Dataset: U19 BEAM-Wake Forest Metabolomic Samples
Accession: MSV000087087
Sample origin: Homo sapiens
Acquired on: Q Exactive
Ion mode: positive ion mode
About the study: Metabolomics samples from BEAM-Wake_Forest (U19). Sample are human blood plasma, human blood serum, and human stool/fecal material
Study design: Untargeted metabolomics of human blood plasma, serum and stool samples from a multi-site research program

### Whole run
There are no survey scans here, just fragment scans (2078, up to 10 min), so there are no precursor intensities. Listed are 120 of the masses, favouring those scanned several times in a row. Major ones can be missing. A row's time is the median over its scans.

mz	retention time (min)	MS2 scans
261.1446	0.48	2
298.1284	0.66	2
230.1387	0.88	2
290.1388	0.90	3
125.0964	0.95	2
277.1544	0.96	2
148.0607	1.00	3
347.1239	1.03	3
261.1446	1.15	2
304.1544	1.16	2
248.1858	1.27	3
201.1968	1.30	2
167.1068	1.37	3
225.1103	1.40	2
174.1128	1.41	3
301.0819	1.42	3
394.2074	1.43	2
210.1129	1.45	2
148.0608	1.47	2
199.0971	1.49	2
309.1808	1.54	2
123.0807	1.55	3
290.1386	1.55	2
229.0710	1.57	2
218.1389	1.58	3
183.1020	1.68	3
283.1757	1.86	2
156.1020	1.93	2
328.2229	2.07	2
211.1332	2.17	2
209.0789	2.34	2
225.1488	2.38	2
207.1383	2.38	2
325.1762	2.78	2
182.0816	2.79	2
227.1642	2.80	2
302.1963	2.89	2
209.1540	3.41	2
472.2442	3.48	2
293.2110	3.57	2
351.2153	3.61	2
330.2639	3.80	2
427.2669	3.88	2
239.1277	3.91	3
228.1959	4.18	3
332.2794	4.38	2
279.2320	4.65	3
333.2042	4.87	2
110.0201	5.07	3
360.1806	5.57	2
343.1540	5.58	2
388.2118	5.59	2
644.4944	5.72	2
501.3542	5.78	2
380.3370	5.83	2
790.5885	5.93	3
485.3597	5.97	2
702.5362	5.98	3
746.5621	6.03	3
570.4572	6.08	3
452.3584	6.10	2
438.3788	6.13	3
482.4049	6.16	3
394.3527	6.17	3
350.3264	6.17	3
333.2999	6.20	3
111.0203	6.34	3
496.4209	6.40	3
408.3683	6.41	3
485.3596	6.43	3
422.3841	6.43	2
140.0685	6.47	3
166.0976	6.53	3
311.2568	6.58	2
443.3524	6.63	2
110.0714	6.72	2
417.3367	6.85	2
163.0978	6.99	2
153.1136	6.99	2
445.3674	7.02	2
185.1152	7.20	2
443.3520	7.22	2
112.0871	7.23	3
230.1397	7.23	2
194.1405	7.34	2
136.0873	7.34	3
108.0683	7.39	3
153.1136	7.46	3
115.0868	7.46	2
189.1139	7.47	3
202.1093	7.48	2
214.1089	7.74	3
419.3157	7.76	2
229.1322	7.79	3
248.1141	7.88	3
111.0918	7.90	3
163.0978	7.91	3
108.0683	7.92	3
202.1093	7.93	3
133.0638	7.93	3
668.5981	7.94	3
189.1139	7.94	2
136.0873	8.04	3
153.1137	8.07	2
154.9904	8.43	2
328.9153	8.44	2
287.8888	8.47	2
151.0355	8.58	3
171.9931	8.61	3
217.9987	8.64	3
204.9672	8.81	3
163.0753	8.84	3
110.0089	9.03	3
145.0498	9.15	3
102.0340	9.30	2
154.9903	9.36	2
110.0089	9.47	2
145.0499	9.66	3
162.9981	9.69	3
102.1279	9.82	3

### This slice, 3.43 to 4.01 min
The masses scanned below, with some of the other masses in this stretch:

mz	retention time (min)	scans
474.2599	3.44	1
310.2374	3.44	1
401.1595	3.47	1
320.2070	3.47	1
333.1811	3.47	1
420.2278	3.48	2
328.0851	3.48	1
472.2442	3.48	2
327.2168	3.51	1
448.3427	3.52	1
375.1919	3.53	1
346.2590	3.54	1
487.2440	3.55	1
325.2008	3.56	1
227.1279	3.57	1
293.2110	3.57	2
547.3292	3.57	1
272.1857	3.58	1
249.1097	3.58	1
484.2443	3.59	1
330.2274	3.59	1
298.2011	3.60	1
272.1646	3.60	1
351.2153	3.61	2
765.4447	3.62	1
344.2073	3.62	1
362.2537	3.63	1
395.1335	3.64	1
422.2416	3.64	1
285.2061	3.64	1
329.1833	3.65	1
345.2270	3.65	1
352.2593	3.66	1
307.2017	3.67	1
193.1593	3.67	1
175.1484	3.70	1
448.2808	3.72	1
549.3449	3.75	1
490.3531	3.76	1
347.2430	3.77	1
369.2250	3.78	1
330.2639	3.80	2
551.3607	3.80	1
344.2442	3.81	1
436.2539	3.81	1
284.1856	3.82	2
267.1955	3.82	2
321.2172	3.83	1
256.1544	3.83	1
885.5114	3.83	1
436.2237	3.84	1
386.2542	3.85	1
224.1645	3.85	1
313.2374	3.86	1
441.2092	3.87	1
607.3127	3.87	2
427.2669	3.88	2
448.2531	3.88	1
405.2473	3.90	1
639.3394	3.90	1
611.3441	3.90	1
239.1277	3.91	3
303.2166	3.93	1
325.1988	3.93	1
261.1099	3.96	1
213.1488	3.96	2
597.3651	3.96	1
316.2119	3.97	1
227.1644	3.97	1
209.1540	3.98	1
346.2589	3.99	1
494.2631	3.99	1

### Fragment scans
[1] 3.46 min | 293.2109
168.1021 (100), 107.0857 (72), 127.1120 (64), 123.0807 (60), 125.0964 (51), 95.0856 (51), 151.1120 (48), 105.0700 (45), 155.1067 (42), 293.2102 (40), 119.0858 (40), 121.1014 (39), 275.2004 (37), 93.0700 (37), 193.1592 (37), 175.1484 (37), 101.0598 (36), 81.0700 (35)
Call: Ion formula C18H29O3+; adduct and structure open.
Peak assignments: 81.0700 C6H9+; 93.0700 C7H9+; 95.0856 C7H11+; 101.0598 C5H9O2+; 105.0700 C8H9+; 107.0857 C8H11+; 119.0858 C9H11+; 121.1014 C9H13+; 123.0807 C8H11O+; 125.0964 C8H13O+; 127.1120 C8H15O+; 151.1120 C10H15O+; 155.1067 C9H15O2+; 175.1484 C13H19+; 193.1592 C13H21O+; 275.2004 C18H27O2+ (H2O lost); 293.2102 precursor

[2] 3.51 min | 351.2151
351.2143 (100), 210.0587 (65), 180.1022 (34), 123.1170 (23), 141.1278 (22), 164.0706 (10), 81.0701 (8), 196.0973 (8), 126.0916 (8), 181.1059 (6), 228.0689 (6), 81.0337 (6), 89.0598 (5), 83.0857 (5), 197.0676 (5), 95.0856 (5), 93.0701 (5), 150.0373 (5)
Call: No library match. No confident formula. By mass alone: 141.1278 C9H17O+, 126.0916 C7H12NO+, 123.1170 C9H15+, 95.0856 C7H11+, 93.0701 C7H9+, 89.0598 C4H9O2+, 83.0857 C6H11+, 81.0701 C6H9+, 81.0337 C5H5O+.

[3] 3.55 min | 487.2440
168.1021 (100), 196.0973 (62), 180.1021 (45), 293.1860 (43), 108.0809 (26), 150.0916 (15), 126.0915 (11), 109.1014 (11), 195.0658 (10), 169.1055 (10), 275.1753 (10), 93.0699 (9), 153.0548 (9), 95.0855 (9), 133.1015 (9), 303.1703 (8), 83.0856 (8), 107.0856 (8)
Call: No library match. Ranked ion formulas (unconfirmed): C26H35N2O7+ 0.68. Assuming C26H35N2O7+: fragments: 303.1703 C17H23N2O3+, 293.1860 C16H25N2O3+, 275.1753 C16H23N2O2+, 196.0973 C10H14NO3+, 195.0658 C10H11O4+, 180.1021 C10H14NO2+, 168.1021 C9H14NO2+, 153.0548 C8H9O3+, 150.0916 C9H12NO+, 133.1015 C10H13+, 126.0915 C7H12NO+, 109.1014 C8H13+, 108.0809 C7H10N+, 107.0856 C8H11+, 95.0855 C7H11+, 93.0699 C7H9+, 83.0856 C6H11+.

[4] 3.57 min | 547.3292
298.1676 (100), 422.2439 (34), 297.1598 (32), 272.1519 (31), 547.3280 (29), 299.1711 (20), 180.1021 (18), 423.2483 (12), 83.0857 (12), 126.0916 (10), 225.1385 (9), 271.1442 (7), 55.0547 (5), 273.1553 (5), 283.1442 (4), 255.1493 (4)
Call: Best ion formula, uncertain: C32H43N4O4+. This scan alone may not settle the call.
Peak assignments: 55.0547 C4H7+; 83.0857 C6H11+; 126.0916 C7H12NO+; 180.1021 C10H14NO2+; 225.1385 C15H17N2+; 255.1493 C16H19N2O+; 271.1442 C16H19N2O2+; 272.1519 C16H20N2O2+•; 283.1442 C17H19N2O2+; 297.1598 C18H21N2O2+; 298.1676 C18H22N2O2+•; 422.2439 C25H32N3O3+; 547.3280 precursor

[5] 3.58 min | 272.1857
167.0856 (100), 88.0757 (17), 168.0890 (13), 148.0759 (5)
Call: Best ion formula, uncertain: C14H26NO4+. Much of the strong signal is not assigned to this ion.

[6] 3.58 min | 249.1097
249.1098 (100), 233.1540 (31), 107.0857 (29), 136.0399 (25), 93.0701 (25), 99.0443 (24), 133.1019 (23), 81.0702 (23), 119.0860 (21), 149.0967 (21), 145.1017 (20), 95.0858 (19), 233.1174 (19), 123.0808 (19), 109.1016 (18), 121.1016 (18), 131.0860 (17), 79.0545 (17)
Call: Likely formula C12H18O4 ([M+Na]+, ion C12H18NaO4+). This scan alone may not settle the call.
Peak assignments: 79.0545 C6H7+; 81.0702 C6H9+; 93.0701 C7H9+; 95.0858 C7H11+; 99.0443 C5H7O2+; 107.0857 C8H11+; 109.1016 C8H13+; 119.0860 C9H11+; 121.1016 C9H13+; 123.0808 C8H11O+; 131.0860 C10H11+; 133.1019 C10H13+; 145.1017 C11H13+; 149.0967 C10H13O+; 249.1098 precursor

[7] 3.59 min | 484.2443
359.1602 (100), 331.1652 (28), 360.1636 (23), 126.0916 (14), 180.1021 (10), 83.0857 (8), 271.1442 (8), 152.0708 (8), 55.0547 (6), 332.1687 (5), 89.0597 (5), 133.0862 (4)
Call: Ion formula C26H34N3O6+; adduct and structure open. Class: Tetrapyrroles and derivatives.
Peak assignments: 55.0547 C4H7+; 83.0857 C6H11+; 126.0916 C7H12NO+; 152.0708 C8H10NO2+; 180.1021 C10H14NO2+; 271.1442 C16H19N2O2+; 331.1652 C18H23N2O4+; 359.1602 C19H23N2O5+

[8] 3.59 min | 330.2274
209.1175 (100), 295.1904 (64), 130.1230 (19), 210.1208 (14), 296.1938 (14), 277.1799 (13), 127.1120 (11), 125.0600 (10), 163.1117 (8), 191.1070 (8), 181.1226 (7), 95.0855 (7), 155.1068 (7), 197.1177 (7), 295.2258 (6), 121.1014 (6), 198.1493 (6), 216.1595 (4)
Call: Ion formula C17H32NO5+; adduct and structure open. This scan alone may not settle the call. Much of the strong signal is not assigned to this ion.

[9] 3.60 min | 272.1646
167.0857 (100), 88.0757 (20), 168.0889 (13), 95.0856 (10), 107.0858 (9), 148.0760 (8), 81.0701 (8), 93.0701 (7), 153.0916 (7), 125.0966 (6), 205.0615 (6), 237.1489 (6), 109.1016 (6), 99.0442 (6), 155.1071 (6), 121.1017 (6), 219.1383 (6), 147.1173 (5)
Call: Likely formula C17H21NO2 ([M+H]+, ion C17H22NO2+). Class: Benzene and substituted derivatives. This scan alone may not settle the call.
Ranked candidates: 17% Diphenhydramine-N-oxide, C[N+](C)([O-])CCOC(c1ccccc1)c1ccccc1 as [M+H]+; 13% (4-phenylphenyl)methyl butanoate, CCCC(=O)OCc1ccc(-c2ccccc2)cc1 as [M+NH4]+; 70% other
Peak assignments: 81.0701 C6H9+; 88.0757 C4H10NO+; 93.0701 C7H9+; 95.0856 C7H11+; 99.0442 C5H7O2+; 107.0858 C8H11+; 109.1016 C8H13+; 121.1017 C9H13+; 125.0966 C8H13O+; 147.1173 C11H15+; 148.0760 C9H10NO+; 153.0916 C9H13O2+; 155.1071 C9H15O2+; 167.0857 C13H11+; 219.1383 C14H19O2+ (C3H3N lost)

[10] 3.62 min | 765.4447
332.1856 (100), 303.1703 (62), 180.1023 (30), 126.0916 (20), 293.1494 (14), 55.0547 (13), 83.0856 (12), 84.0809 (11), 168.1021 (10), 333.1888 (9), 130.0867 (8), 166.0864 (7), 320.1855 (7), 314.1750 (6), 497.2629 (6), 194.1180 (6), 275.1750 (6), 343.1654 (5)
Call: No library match. No confident formula. By mass alone: 130.0867 C6H12NO2+, 126.0916 C7H12NO+, 84.0809 C5H10N+, 83.0856 C6H11+, 55.0547 C4H7+.

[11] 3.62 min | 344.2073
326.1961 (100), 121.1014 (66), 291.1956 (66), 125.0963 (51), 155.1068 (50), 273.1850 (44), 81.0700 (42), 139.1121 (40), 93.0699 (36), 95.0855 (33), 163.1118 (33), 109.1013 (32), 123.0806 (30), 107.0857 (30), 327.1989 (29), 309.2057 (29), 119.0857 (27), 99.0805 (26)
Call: Ion formula C17H30NO6+; adduct and structure open.
Peak assignments: 81.0700 C6H9+; 93.0699 C7H9+; 95.0855 C7H11+; 99.0805 C6H11O+; 107.0857 C8H11+; 109.1013 C8H13+; 119.0857 C9H11+; 121.1014 C9H13+; 123.0806 C8H11O+; 125.0963 C8H13O+; 139.1121 C9H15O+; 155.1068 C9H15O2+; 163.1118 C11H15O+; 326.1961 C17H28NO5+ (H2O lost)

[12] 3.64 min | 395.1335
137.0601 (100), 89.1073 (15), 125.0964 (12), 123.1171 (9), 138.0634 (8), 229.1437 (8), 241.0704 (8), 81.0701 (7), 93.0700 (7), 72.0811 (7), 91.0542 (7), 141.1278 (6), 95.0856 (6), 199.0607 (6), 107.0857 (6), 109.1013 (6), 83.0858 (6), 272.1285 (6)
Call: Best ion formula, uncertain: C19H23O9+.
Peak assignments: 81.0701 C6H9+; 83.0858 C6H11+; 91.0542 C7H7+; 93.0700 C7H9+; 95.0856 C7H11+; 107.0857 C8H11+; 109.1013 C8H13+; 123.1171 C9H15+; 125.0964 C8H13O+; 137.0601 C8H9O2+; 141.1278 C9H17O+; 199.0607 C9H11O5+; 241.0704 C11H13O6+

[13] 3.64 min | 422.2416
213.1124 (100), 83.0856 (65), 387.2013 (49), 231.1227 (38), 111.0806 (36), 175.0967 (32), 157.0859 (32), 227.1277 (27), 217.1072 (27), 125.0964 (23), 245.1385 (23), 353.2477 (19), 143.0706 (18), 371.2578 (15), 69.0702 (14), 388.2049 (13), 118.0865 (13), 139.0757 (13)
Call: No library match. No confident formula. By mass alone: 157.0859 C8H13O3+, 143.0706 C7H11O3+, 125.0964 C8H13O+, 118.0865 C5H12NO2+, 111.0806 C7H11O+, 83.0856 C6H11+, 69.0702 C5H9+.

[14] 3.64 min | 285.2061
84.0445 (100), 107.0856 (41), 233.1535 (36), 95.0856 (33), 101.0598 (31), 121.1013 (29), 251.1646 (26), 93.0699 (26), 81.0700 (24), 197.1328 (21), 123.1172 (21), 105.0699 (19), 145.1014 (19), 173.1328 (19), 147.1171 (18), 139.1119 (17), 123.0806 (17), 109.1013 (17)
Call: Best ion formula, uncertain: C16H29O4+.
Peak assignments: 81.0700 C6H9+; 93.0699 C7H9+; 95.0856 C7H11+; 101.0598 C5H9O2+; 105.0699 C8H9+; 107.0856 C8H11+; 109.1013 C8H13+; 121.1013 C9H13+; 123.0806 C8H11O+; 123.1172 C9H15+; 139.1119 C9H15O+; 145.1014 C11H13+; 147.1171 C11H15+; 173.1328 C13H17+; 197.1328 C15H17+; 233.1535 C15H21O2+; 251.1646 C15H23O3+

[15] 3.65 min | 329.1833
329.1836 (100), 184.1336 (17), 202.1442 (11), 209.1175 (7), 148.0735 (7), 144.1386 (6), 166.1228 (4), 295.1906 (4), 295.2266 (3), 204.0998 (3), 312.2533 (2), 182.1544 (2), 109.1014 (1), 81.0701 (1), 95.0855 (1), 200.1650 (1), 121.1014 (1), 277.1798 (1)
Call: Best ion formula, uncertain: C17H26N2NaO3+. Another ion of the same compound would help confirm this.
Peak assignments: 81.0701 C6H9+; 95.0855 C7H11+; 109.1014 C8H13+; 121.1014 C9H13+; 144.1386 C8H18NO+; 148.0735 C7H11NNaO+; 166.1228 C10H16NO+; 182.1544 C11H20NO+; 184.1336 C10H18NO2+; 200.1650 C11H22NO2+; 202.1442 C10H20NO3+; 204.0998 C10H15NNaO2+; 209.1175 C12H17O3+; 277.1798 C17H25O3+ (HN2Na lost); 329.1836 precursor

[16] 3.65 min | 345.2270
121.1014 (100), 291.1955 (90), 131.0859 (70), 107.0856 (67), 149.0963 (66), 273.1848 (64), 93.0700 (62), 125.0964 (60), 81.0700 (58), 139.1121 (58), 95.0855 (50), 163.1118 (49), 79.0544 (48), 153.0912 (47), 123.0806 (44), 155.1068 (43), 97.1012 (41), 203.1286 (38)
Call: Ion formula C18H33O6+; adduct and structure open.
Peak assignments: 79.0544 C6H7+; 81.0700 C6H9+; 93.0700 C7H9+; 95.0855 C7H11+; 97.1012 C7H13+; 107.0856 C8H11+; 121.1014 C9H13+; 123.0806 C8H11O+; 125.0964 C8H13O+; 131.0859 C10H11+; 139.1121 C9H15O+; 149.0963 C10H13O+; 153.0912 C9H13O2+; 155.1068 C9H15O2+; 163.1118 C11H15O+; 203.1286 C10H19O4+; 273.1848 C18H25O2+; 291.1955 C18H27O3+ (3 H2O lost)

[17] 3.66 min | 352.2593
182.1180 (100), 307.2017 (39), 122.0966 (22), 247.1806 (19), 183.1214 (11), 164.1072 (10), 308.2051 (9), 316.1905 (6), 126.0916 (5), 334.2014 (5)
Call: Best ion formula, uncertain: C19H34N3O3+.
Peak assignments: 122.0966 C8H12N+; 126.0916 C7H12NO+; 164.1072 C10H14NO+; 182.1180 C10H16NO2+; 247.1806 C15H23N2O+; 307.2017 C17H27N2O3+ (C2H7N lost)

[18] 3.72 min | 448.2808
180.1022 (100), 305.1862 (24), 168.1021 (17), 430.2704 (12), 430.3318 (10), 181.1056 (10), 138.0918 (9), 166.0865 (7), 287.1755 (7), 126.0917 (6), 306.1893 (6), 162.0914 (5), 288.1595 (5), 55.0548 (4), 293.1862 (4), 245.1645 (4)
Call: Best ion formula, uncertain: C24H38N3O5+.
Peak assignments: 55.0548 C4H7+; 126.0917 C7H12NO+; 138.0918 C8H12NO+; 162.0914 C10H12NO+; 166.0865 C9H12NO2+; 168.1021 C9H14NO2+; 180.1022 C10H14NO2+; 245.1645 C15H21N2O+; 287.1755 C17H23N2O2+; 288.1595 C17H22NO3+; 293.1862 C16H25N2O3+; 305.1862 C17H25N2O3+; 430.2704 C24H36N3O4+ (H2O lost)

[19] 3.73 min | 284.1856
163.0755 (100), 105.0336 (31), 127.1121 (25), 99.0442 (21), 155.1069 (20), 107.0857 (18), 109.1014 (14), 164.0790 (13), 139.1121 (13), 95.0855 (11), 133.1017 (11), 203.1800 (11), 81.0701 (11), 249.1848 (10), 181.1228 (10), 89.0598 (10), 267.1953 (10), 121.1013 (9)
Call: Likely formula C15H22O4 ([M+NH4]+, ion C15H26NO4+). Class: Benzene and substituted derivatives.
Peak assignments: 81.0701 C6H9+; 95.0855 C7H11+; 99.0442 C5H7O2+; 105.0336 C7H5O+; 107.0857 C8H11+; 109.1014 C8H13+; 121.1013 C9H13+; 127.1121 C8H15O+; 133.1017 C10H13+; 139.1121 C9H15O+; 155.1069 C9H15O2+; 181.1228 C11H17O2+

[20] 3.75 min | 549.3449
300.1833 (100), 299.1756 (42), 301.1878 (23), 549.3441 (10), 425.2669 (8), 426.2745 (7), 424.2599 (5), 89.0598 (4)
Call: Best ion formula, uncertain: C32H45N4O4+. Class: Tetrapyrroles and derivatives. This scan alone may not settle the call.
Peak assignments: 299.1756 C18H23N2O2+; 300.1833 C18H24N2O2+•; 424.2599 C25H34N3O3+; 426.2745 C25H36N3O3+; 549.3441 precursor

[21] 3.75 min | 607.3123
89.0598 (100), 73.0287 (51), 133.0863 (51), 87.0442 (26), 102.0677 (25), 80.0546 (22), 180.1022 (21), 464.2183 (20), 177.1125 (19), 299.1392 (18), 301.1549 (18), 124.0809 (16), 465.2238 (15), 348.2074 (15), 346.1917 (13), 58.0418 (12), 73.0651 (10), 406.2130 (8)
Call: Best ion formula, uncertain: C33H43N4O7+.
Peak assignments: 73.0287 C3H5O2+; 73.0651 C4H9O+; 87.0442 C4H7O2+; 180.1022 C10H14NO2+; 299.1392 C17H19N2O3+; 301.1549 C17H21N2O3+; 346.1917 C22H24N3O+; 348.2074 C22H26N3O+; 406.2130 C24H28N3O3+; 464.2183 C26H30N3O5+

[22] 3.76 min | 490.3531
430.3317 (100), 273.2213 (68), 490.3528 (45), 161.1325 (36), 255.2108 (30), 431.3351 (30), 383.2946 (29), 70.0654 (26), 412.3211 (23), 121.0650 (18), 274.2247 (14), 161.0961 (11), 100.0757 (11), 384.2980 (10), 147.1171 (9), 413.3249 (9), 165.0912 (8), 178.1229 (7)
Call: Ion formula C29H48NO5+; adduct and structure open. Class: Steroids and steroid derivatives.
Peak assignments: 70.0654 C4H8N+; 100.0757 C5H10NO+; 121.0650 C8H9O+; 147.1171 C11H15+; 161.0961 C11H13O+; 161.1325 C12H17+; 165.0912 C10H13O2+; 178.1229 C11H16NO+; 255.2108 C19H27+; 273.2213 C19H29O+; 383.2946 C26H39O2+; 412.3211 C27H42NO2+ (C2H6O3 lost); 430.3317 C27H44NO3+ (C2H4O2 lost); 490.3528 precursor

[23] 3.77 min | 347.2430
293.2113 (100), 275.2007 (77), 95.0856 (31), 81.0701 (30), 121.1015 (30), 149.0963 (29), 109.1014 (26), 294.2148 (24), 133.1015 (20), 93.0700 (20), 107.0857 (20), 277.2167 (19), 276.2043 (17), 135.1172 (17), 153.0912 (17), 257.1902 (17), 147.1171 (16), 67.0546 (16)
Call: Likely formula C18H34O6 ([M+H]+, ion C18H35O6+). Class: Fatty Acyls.
Peak assignments: 67.0546 C5H7+; 81.0701 C6H9+; 93.0700 C7H9+; 95.0856 C7H11+; 107.0857 C8H11+; 109.1014 C8H13+; 121.1015 C9H13+; 133.1015 C10H13+; 135.1172 C10H15+; 147.1171 C11H15+; 149.0963 C10H13O+; 153.0912 C9H13O2+; 257.1902 C18H25O+; 275.2007 C18H27O2+; 293.2113 C18H29O3+ (3 H2O lost)

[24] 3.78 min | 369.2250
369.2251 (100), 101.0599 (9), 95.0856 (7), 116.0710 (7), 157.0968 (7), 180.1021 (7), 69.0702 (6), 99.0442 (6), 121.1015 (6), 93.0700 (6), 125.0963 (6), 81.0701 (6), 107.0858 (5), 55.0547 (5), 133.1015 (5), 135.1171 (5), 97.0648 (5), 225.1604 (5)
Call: Appears at about the same time as scan 23, and the two masses fit one molecule, C18H34O6, as [M+H]+ there and [M+Na]+ here. A weak lead: FA 18:1;O4, C18H34O6, [M+Na]+. Another ion of the same compound would help confirm this.
Peak assignments: 55.0547 C4H7+; 69.0702 C5H9+; 81.0701 C6H9+; 93.0700 C7H9+; 95.0856 C7H11+; 97.0648 C6H9O+; 99.0442 C5H7O2+; 101.0599 C5H9O2+; 107.0858 C8H11+; 121.1015 C9H13+; 125.0963 C8H13O+; 133.1015 C10H13+; 135.1171 C10H15+; 369.2251 precursor

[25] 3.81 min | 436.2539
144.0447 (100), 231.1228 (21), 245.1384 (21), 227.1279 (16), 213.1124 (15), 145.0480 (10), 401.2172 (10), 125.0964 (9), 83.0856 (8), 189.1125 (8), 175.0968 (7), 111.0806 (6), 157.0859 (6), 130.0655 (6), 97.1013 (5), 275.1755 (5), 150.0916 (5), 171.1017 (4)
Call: Ion formula C20H38NO9+; adduct and structure open. Class: Glycerolipids.
Peak assignments: 83.0856 C6H11+; 97.1013 C7H13+; 111.0806 C7H11O+; 125.0964 C8H13O+; 150.0916 C9H12NO+; 157.0859 C8H13O3+; 171.1017 C9H15O3+; 175.0968 C8H15O4+; 189.1125 C9H17O4+; 213.1124 C11H17O4+; 227.1279 C12H19O4+; 231.1228 C11H19O5+; 245.1384 C12H21O5+; 401.2172 C20H33O8+ (H2O + NH3 lost)

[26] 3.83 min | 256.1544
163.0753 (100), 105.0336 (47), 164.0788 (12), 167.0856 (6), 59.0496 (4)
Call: Ion formula C13H22NO4+; adduct and structure open. Class: Benzene and substituted derivatives.
Peak assignments: 59.0496 C3H7O+; 105.0336 C7H5O+; 163.0753 C10H11O2+; 167.0856 C13H11+

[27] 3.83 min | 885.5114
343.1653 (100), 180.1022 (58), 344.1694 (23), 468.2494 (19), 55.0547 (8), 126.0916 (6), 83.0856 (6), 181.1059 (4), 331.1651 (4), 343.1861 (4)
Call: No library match. No confident formula. By mass alone: 126.0916 C7H12NO+, 83.0856 C6H11+, 55.0547 C4H7+.

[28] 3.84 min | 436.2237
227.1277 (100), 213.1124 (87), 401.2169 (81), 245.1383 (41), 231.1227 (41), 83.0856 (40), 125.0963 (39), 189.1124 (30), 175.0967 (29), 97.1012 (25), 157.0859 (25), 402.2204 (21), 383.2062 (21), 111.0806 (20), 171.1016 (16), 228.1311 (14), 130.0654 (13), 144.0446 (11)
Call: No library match. Ranked ion formulas (unconfirmed): C18H40KNO6P+ 0.10. By mass alone: 171.1016 C9H15O3+, 157.0859 C8H13O3+, 130.0654 C9H8N+, 125.0963 C8H13O+, 111.0806 C7H11O+, 97.1012 C7H13+, 83.0856 C6H11+.

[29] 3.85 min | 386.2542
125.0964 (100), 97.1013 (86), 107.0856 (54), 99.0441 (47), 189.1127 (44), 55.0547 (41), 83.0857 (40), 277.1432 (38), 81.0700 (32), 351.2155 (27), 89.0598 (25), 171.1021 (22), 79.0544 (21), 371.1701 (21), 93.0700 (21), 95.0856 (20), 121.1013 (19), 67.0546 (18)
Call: Likely formula C20H32O6 ([M+NH4]+, ion C20H36NO6+).
Peak assignments: 55.0547 C4H7+; 67.0546 C5H7+; 79.0544 C6H7+; 81.0700 C6H9+; 83.0857 C6H11+; 89.0598 C4H9O2+; 93.0700 C7H9+; 95.0856 C7H11+; 97.1013 C7H13+; 99.0441 C5H7O2+; 107.0856 C8H11+; 121.1013 C9H13+; 125.0964 C8H13O+; 171.1021 C9H15O3+; 189.1127 C9H17O4+

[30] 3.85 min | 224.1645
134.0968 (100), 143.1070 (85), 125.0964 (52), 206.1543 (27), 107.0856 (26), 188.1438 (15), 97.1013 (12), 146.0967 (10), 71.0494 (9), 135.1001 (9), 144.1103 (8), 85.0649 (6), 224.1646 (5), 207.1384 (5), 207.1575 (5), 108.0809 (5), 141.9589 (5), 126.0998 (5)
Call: Likely formula C13H21NO2 ([M+H]+, ion C13H22NO2+).
Peak assignments: 71.0494 C4H7O+; 85.0649 C5H9O+; 97.1013 C7H13+; 107.0856 C8H11+; 108.0809 C7H10N+; 125.0964 C8H13O+ (C5H9NO lost); 134.0968 C9H12N+ (C4H10O2 lost); 143.1070 C8H15O2+ (C5H7N lost); 146.0967 C10H12N+; 188.1438 C13H18N+ (2 H2O lost); 206.1543 C13H20NO+ (H2O lost); 207.1384 C13H19O2+ (NH3 lost); 224.1646 precursor

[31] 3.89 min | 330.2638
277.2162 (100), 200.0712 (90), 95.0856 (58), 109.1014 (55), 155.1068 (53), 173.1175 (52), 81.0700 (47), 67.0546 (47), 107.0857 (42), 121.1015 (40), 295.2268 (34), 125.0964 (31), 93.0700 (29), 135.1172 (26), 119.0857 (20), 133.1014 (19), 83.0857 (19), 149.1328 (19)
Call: Likely formula C18H32O4 ([M+NH4]+, ion C18H36NO4+).
Peak assignments: 67.0546 C5H7+; 81.0700 C6H9+; 83.0857 C6H11+; 93.0700 C7H9+; 95.0856 C7H11+; 107.0857 C8H11+; 109.1014 C8H13+; 119.0857 C9H11+; 121.1015 C9H13+; 125.0964 C8H13O+; 133.1014 C10H13+; 135.1172 C10H15+; 149.1328 C11H17+; 155.1068 C9H15O2+; 173.1175 C9H17O3+; 277.2162 C18H29O2+ (2 H2O + NH3 lost); 295.2268 C18H31O3+ (H2O + NH3 lost)

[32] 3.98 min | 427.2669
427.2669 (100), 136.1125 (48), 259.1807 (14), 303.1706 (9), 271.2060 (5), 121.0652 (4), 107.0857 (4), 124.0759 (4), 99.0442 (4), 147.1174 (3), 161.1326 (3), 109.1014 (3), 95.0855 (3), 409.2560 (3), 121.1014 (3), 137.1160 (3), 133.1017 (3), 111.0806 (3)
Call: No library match. No confident formula. By mass alone: 161.1326 C12H17+, 147.1174 C11H15+, 136.1125 C9H14N+, 133.1017 C10H13+, 124.0759 C7H10NO+, 121.1014 C9H13+, 121.0652 C8H9O+, 111.0806 C7H11O+, 109.1014 C8H13+, 107.0857 C8H11+, 99.0442 C5H7O2+, 95.0855 C7H11+.

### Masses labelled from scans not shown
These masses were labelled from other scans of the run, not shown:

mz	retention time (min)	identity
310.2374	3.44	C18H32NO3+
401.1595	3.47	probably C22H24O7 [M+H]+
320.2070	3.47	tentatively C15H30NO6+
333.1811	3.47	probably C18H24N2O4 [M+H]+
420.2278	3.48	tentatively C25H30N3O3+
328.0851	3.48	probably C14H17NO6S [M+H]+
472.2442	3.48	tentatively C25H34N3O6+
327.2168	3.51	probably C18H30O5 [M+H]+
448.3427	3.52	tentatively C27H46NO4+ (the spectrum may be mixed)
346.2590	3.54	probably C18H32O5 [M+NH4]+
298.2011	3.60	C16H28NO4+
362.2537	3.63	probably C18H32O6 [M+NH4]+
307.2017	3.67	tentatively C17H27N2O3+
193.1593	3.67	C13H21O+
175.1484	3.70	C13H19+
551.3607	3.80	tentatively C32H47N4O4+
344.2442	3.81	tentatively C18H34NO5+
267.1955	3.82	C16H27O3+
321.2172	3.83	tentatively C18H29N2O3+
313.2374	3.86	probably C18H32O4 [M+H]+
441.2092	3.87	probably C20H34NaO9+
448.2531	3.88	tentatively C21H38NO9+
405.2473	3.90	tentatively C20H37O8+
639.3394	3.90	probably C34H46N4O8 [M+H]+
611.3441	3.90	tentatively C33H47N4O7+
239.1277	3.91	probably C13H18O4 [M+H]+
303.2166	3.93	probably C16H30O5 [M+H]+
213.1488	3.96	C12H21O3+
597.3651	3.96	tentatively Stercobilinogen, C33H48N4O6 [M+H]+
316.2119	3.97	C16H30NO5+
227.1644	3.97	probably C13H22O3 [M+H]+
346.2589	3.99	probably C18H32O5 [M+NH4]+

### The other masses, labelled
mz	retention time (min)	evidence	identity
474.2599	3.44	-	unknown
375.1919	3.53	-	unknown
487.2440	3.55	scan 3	unknown
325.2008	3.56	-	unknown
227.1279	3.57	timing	probably [M+H]+ of the molecule that gives 249.1097 (C12H18O4)
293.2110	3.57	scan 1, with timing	probably [M+H-2H2O]+ of the molecule that gives 346.2590 (C18H32O5)
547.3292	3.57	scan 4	tentatively C32H43N4O4+
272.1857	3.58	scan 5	tentatively C14H26NO4+ (the spectrum may be mixed)
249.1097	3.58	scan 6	probably C12H18O4 [M+Na]+
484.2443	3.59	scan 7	C26H34N3O6+
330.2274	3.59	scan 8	probably C17H32NO5+ (the spectrum may be mixed)
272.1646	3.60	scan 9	probably C17H21NO2 [M+H]+
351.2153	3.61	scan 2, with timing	probably [M+Na]+ of the molecule that gives 346.2590 (C18H32O5)
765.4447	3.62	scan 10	unknown
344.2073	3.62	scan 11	C17H30NO6+
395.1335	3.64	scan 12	tentatively C19H23O9+
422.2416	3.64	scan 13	unknown
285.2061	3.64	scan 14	tentatively C16H29O4+
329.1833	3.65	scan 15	tentatively C17H26N2NaO3+
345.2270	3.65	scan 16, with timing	probably [M+H]+ of the molecule that gives 362.2537 (C18H32O6)
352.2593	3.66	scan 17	tentatively C19H34N3O3+
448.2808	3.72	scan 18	tentatively C24H38N3O5+
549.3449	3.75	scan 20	tentatively C32H45N4O4+
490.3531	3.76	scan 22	C29H48NO5+
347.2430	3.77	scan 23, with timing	probably [M+H]+ of the molecule that gives 369.2250 (tentatively FA 18:1;O4)
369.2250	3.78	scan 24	tentatively FA 18:1;O4, C18H34O6 [M+Na]+
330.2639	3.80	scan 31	probably C18H32O4 [M+NH4]+
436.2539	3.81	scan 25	C20H38NO9+
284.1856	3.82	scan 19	probably C15H22O4 [M+NH4]+
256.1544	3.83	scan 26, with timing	probably [M+NH4]+ of the molecule that gives 239.1277 (C13H18O4)
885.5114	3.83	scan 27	unknown
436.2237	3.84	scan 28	unknown
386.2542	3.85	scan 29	probably C20H32O6 [M+NH4]+
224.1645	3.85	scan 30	probably C13H21NO2 [M+H]+
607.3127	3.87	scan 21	tentatively C33H43N4O7+
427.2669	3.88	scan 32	unknown
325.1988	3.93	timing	probably [M+Na]+ of the molecule that gives 303.2166 (C16H30O5)
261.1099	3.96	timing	probably [M+Na]+ of the molecule that gives 239.1277 (C13H18O4)
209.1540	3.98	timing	probably [M+H-H2O]+ of the molecule that gives 227.1644 (C13H22O3)
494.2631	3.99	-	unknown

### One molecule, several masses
- At 3.54 min, 3 masses probably come from one molecule, C18H32O5: 346.2590 [M+NH4]+, 351.2153 [M+Na]+ and 293.2110 [M+H-2H2O]+.
- At 3.58 min, 2 masses probably come from one molecule, C12H18O4: 249.1097 [M+Na]+ and 227.1279 [M+H]+.
- At 3.63 min, 2 masses probably come from one molecule, C18H32O6: 362.2537 [M+NH4]+ and 345.2270 [M+H]+.
- At 3.78 min, 2 masses probably come from one molecule, tentatively FA 18:1;O4 (C18H34O6): 369.2250 [M+Na]+ and 347.2430 [M+H]+.
- At 3.91 min, 3 masses probably come from one molecule, C13H18O4: 239.1277 [M+H]+, 261.1099 [M+Na]+ and 256.1544 [M+NH4]+.
- At 3.93 min, 2 masses probably come from one molecule, C16H30O5: 303.2166 [M+H]+ and 325.1988 [M+Na]+.
- At 3.97 min, 2 masses probably come from one molecule, C13H22O3: 227.1644 [M+H]+ and 209.1540 [M+H-H2O]+.